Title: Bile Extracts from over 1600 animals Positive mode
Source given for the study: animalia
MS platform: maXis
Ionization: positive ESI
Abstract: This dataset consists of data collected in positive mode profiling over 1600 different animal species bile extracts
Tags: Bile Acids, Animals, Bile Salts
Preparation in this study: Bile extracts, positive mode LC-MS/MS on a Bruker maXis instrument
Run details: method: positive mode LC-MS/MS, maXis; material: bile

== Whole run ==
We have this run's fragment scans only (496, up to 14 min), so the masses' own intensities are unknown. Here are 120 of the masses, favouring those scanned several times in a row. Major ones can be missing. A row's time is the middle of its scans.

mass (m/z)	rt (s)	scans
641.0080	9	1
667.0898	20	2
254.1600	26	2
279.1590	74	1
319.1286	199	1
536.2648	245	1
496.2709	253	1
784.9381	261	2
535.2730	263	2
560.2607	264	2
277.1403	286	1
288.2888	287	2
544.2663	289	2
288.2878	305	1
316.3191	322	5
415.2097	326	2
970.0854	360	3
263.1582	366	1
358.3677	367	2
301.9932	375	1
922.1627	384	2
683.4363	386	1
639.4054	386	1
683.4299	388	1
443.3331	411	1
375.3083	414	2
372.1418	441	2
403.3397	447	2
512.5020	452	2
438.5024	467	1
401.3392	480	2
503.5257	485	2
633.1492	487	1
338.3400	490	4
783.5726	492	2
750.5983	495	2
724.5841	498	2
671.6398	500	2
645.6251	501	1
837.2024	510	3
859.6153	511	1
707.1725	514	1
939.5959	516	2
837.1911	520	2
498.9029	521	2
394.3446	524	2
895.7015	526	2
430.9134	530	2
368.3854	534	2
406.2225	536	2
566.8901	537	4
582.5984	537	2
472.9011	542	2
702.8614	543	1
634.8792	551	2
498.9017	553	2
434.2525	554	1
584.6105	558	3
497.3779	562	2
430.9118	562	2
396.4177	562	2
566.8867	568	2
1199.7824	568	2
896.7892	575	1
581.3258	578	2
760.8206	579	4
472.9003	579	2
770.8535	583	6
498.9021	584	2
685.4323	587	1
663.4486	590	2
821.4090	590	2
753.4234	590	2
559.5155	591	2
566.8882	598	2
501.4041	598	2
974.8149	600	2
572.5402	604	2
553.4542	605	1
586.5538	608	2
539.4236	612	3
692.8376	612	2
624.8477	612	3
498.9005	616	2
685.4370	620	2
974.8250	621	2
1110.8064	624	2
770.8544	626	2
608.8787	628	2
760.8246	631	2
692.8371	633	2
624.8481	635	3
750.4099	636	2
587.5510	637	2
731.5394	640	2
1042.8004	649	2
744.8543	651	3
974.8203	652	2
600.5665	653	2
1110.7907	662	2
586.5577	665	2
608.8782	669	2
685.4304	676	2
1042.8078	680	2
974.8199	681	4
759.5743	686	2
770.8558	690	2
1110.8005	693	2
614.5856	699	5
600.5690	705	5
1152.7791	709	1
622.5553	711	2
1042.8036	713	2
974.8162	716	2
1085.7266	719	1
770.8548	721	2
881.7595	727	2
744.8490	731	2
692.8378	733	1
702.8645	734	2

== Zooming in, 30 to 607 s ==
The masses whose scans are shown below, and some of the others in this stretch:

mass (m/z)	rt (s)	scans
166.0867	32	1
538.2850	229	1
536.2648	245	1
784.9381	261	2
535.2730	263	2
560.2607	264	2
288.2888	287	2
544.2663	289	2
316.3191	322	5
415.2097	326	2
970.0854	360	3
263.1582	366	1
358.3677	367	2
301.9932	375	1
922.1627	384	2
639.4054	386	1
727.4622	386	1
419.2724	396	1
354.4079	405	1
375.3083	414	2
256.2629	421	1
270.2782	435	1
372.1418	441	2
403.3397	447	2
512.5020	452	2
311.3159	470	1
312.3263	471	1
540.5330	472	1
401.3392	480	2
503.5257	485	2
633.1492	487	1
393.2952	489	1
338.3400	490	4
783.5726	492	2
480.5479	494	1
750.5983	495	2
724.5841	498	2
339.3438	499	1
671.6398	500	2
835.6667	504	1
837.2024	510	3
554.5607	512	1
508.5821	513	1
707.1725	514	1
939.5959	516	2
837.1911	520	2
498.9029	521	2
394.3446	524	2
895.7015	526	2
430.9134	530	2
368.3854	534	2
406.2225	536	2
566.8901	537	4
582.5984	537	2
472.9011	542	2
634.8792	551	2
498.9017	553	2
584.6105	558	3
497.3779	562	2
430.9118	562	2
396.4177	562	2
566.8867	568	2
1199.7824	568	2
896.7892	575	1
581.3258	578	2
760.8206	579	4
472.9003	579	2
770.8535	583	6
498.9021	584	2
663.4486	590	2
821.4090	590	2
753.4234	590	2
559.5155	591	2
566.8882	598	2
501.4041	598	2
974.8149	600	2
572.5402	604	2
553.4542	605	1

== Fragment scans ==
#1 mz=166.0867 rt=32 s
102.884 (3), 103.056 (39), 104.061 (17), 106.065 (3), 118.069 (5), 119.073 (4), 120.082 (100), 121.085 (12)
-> [M+H]+ of C9H11NO2: Phenylalanine, NC(Cc1ccccc1)C(=O)O. (p = 0.91). Class: Carboxylic acids and derivatives.
Structure candidates for C9H11NO2 [M+H]+, most likely first:
Phenylalanine, NC(Cc1ccccc1)C(=O)O 91%
not listed 9%
Peaks:
120.082 C8H10N+ phenylalanine immonium

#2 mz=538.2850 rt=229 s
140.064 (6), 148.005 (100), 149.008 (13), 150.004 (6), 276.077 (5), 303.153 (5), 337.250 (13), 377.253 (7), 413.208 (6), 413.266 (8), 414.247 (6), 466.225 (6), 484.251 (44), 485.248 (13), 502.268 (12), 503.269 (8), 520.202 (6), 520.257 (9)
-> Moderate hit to Taurocholic acid, CC(CCC(=O)NCCS(=O)(=O)O)C1CCC2C3C(O)CC4CC(O)CCC4(C)C3CC(O)C12C; C26H45NO7S as [M+Na]+. The formula is firmer than the structure. (Steroids and steroid derivatives).
Peaks:
150.004 C3H4NO6+

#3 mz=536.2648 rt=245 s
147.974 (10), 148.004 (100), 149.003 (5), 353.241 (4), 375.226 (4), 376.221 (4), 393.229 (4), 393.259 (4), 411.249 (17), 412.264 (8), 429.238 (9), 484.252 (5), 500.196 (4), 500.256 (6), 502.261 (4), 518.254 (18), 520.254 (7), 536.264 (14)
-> Ion C26H43NNaO7S+, likely [M+Na]+ of C26H43NO7S; structure open. (p = 0.95). Class: Steroids and steroid derivatives.
Structure candidates for C26H43NO7S [M+Na]+, most likely first:
7-oxo-taurodeoxycholate, CC(CCC(=O)NCCS(=O)(=O)O)C1CCC2C3C(=O)CC4CC(O)CCC4(C)C3CC(O)C12C 18%
CC(CCC(=O)NCCS(=O)(=O)O)C1CCC2C3C(O)C(=O)C4CC(O)CCC4(C)C3CCC12C (in silico) 5%
not listed 77%
Peaks:
148.004 C2H7NNaO3S+
149.003 C6H6NaOS+
411.249 C24H36NaO4+
518.254 C26H41NNaO6S+ (loss of H2O)

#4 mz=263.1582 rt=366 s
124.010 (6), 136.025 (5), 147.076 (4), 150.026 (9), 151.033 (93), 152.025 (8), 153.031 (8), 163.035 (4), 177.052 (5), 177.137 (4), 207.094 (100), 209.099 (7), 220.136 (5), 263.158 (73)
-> Ion C15H23N2S+, likely [M+H]+ of C15H22N2S; structure open. (p = 0.84). Class: Benzothiazoles.
Structure candidates for C15H22N2S [M+H]+, most likely first:
N,N-dibutyl-1,3-benzothiazol-2-amine, CCCCN(CCCC)c1nc2ccccc2s1 51%
N,N-bis(2-methylpropyl)-1,3-benzothiazol-2-amine, CC(C)CN(CC(C)C)c1nc2ccccc2s1 4%
not listed 45%
Peaks:
151.033 C7H7N2S+
177.137 C11H17N2+ (loss of C4H6S)
207.094 C11H15N2S+ (loss of C4H8)
263.158 C15H23N2S+ precursor

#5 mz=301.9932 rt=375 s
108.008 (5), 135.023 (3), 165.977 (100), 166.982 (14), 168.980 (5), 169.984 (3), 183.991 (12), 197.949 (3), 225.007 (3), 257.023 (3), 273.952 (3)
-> Ion C14H9N2S3+, likely [M+H]+ of C14H8N2S3; structure open. What was isolated is the M+1 isotope of that ion. (p = 0.89)

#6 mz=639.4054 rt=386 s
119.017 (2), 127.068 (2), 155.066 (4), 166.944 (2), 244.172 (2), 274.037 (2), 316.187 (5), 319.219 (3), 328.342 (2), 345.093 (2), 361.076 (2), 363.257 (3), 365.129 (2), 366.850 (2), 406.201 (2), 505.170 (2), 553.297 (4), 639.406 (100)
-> Tentative composition C33H60NaO10+. This ion alone may not settle the call.

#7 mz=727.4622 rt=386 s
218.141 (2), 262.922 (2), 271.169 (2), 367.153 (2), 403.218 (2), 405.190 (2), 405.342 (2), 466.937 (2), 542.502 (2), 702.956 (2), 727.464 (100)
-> Ion formula C37H68NaO12+; adduct and structure open. This ion alone may not settle the call.

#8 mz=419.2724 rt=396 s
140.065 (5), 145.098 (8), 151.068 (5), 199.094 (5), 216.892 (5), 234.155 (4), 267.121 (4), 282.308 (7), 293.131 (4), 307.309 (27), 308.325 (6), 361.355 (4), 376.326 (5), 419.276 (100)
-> Tentative composition C23H40NaO5+. This ion alone may not settle the call.

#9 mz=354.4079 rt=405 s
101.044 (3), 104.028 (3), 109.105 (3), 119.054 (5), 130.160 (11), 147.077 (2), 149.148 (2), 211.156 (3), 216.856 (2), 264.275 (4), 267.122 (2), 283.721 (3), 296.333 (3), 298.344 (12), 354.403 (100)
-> Neutral losses: C4H8 to 298.344. Low-mass fragments fit 130.160 C8H20N+. No formula scored well. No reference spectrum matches.

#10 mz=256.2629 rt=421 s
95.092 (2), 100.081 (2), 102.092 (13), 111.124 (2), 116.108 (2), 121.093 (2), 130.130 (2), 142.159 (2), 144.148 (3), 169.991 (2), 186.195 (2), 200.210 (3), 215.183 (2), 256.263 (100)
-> Tentative composition C16H34NO+.

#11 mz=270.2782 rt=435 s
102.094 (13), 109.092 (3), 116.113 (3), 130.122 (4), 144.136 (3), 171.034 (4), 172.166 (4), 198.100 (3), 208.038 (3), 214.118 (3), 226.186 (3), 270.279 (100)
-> Tentative composition C17H36NO+. This scan alone may not settle the call.

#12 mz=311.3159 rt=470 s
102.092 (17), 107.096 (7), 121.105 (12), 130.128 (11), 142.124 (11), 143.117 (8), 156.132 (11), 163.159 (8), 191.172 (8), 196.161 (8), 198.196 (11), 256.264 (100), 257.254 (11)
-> Low-mass fragments fit 102.092 C5H12NO+. No formula scored well. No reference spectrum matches.

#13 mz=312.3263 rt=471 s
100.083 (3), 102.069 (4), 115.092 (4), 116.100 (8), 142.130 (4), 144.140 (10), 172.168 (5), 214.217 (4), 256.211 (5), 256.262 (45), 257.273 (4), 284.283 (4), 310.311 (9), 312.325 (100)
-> Ion C20H42NO+, likely [M+H]+ of C20H41NO; structure open. (p = 0.72).
Peaks:
172.168 C10H22NO+
214.217 C13H28NO+ (loss of C7H14)
256.262 C16H34NO+ (loss of C4H8)
312.325 C20H42NO+ precursor

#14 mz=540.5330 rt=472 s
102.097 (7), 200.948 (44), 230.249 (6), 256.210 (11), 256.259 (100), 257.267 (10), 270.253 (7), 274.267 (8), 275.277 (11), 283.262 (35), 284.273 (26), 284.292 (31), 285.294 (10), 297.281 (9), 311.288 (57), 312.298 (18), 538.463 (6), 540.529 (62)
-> Tentative composition C34H70NO3+. This scan alone may not settle the call. Much of the strong signal is not assigned to this ion.

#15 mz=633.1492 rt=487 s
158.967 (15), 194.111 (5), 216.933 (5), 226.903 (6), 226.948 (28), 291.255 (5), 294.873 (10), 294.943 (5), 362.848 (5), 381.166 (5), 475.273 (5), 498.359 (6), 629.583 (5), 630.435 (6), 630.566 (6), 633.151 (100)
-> Likely siloxane background ion. This scan alone may not settle the call. (p = 0.93)

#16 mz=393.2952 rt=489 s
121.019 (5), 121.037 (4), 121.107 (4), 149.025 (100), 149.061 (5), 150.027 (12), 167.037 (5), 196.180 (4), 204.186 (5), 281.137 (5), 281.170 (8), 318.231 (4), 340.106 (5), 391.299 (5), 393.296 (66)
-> Tentative composition C22H42NaO4+. This scan alone may not settle the call. Much of the strong signal is not assigned to this ion.

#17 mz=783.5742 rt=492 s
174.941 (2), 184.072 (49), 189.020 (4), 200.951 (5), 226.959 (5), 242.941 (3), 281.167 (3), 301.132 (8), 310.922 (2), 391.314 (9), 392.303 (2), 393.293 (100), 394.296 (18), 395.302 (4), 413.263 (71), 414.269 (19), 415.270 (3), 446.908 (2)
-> Tentatively the lipid PC 36:4 (C44H80NO8P, [M+H]+). What was isolated is the M+1 isotope of that ion. (p = 0.68)

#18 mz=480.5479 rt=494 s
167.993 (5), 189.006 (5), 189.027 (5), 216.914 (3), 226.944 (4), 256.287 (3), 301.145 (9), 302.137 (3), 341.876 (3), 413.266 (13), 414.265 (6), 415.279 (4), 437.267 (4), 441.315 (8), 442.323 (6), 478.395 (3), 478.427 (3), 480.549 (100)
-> Tentative composition C33H70N+. This scan alone may not settle the call.

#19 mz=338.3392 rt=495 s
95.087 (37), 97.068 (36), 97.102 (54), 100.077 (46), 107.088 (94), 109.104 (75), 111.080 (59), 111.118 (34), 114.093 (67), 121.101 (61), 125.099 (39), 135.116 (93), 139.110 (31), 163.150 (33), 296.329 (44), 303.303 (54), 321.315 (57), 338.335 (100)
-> Neutral losses: NH3 to 321.315, H2O + NH3 to 303.303, C2H2O to 296.329. Low-mass fragments fit 121.101 C9H13+, 111.118 C8H15+, 97.102 C7H13+, 95.087 C7H11+. No formula scored well. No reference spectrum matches.

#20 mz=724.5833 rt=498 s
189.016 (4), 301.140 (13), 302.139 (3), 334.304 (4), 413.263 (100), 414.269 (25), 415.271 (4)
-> Ion C44H79NNaO5+, likely [M+Na]+ of C44H79NO5; structure open. This scan alone may not settle the call. (p = 0.83).
Structure candidates for C44H79NO5 [M+Na]+, most likely first:
Aramchol, CCCCCCCCCCCCCCCCCCCC(=O)NC1CCC2(C)C(C1)CC(O)C1C2CC(O)C2(C)C(C(C)CCC(=O)O)CCC12 38%
not listed 62%
Peaks:
189.016 C8H6NaO4+
413.263 C24H38NaO4+

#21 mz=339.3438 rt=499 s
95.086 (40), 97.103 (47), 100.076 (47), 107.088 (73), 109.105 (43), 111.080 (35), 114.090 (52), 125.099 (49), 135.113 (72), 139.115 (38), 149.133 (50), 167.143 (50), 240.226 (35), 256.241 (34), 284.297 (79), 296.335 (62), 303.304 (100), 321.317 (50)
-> Tentative composition C22H44NO+. What was isolated is the M+1 isotope of that ion.

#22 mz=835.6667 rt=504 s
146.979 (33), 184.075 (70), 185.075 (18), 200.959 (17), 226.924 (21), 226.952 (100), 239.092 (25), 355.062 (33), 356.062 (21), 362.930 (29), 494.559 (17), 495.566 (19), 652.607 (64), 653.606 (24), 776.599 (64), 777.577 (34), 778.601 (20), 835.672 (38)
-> Tentative composition C49H92N2O6P+.

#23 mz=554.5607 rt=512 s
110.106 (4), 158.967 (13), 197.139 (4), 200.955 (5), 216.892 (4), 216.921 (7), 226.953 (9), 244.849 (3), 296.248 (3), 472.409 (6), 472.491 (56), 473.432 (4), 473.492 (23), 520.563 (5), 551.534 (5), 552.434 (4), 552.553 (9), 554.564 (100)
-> Formula candidates: C39H72N+, score 0.16. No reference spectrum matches.

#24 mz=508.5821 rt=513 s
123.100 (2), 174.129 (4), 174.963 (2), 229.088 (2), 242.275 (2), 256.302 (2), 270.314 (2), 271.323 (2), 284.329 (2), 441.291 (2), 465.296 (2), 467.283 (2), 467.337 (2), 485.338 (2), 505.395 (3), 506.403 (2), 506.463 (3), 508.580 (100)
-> Ion formula C35H74N+; adduct and structure open. This scan alone may not settle the call.

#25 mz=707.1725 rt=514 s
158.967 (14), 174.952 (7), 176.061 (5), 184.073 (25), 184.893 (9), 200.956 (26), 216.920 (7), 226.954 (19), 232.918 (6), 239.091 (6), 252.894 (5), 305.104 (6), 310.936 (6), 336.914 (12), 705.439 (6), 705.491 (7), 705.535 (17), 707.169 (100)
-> Likely siloxane background ion. This scan alone may not settle the call. (p = 0.93)

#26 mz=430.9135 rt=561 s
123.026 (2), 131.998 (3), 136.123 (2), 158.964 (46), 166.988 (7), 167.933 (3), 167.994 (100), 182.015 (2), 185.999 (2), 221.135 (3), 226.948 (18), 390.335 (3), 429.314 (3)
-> Likely salt cluster ion. This scan alone may not settle the call. (p = 0.78)

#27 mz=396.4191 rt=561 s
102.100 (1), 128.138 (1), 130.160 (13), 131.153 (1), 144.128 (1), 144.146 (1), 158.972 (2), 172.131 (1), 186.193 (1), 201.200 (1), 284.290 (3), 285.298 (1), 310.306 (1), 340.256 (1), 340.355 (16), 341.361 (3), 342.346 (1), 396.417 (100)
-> Neutral losses: C4H8 to 340.355. Low-mass fragments fit 131.153 C7H19N2+, 130.160 C8H20N+. Formula candidates: C26H54NO+, score 0.47. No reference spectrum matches.

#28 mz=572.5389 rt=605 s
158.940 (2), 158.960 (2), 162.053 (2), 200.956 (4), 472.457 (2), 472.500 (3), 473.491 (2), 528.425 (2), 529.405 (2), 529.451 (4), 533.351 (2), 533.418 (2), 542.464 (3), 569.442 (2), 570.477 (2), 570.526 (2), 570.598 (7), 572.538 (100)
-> Tentative composition C38H70NO2+. This ion alone may not settle the call.

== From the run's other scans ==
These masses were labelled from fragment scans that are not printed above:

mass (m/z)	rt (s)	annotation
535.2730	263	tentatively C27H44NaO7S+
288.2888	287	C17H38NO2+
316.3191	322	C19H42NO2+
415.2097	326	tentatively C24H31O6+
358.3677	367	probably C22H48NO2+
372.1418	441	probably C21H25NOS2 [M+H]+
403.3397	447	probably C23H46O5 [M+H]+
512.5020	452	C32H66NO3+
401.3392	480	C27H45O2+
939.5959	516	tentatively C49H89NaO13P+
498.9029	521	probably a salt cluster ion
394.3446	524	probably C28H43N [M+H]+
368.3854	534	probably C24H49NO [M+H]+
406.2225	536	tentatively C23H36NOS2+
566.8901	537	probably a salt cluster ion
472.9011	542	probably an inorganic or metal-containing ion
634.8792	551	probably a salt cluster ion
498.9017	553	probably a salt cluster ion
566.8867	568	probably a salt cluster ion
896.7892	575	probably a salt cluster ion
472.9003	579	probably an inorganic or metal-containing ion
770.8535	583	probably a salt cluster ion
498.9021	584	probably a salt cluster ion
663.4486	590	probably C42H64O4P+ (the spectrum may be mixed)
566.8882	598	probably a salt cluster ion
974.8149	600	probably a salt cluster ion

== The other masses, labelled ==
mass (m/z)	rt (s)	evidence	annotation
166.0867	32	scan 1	Phenylalanine, C9H11NO2 [M+H]+
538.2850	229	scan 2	tentatively Taurocholic acid or an isomer, C26H45NO7S [M+Na]+
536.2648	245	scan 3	probably C26H43NO7S [M+Na]+
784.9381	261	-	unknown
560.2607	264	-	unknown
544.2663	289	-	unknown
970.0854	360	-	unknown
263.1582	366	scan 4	probably C15H22N2S [M+H]+
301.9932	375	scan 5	perhaps an isotope peak of C14H9N2S3+
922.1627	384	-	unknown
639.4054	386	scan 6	tentatively C33H60NaO10+
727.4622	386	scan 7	probably C37H68NaO12+
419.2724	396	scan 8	tentatively C23H40NaO5+
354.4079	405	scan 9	unknown
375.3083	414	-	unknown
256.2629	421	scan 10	tentatively C16H34NO+
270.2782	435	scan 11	tentatively C17H36NO+
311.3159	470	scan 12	unknown
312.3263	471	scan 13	probably C20H41NO [M+H]+
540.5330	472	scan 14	tentatively C34H70NO3+ (the spectrum may be mixed)
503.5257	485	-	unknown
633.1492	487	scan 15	probably a siloxane background ion
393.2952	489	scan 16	tentatively C22H42NaO4+ (the spectrum may be mixed)
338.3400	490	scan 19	unknown
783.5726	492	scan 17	perhaps an isotope peak of C44H81NO8P+
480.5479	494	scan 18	tentatively C33H70N+
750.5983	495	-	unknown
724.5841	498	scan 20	probably C44H79NO5 [M+Na]+
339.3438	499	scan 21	perhaps an isotope peak of C22H44NO+
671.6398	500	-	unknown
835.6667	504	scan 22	tentatively C49H92N2O6P+
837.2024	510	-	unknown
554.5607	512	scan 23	unknown
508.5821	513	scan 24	probably C35H74N+
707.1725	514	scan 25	probably a siloxane background ion
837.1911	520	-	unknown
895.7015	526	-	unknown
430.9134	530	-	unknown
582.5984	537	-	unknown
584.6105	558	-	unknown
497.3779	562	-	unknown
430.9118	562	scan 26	probably a salt cluster ion
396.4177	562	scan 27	unknown
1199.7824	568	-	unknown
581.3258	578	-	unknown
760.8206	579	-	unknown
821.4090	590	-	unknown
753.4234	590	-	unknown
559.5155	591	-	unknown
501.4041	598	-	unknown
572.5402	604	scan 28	tentatively C38H70NO2+
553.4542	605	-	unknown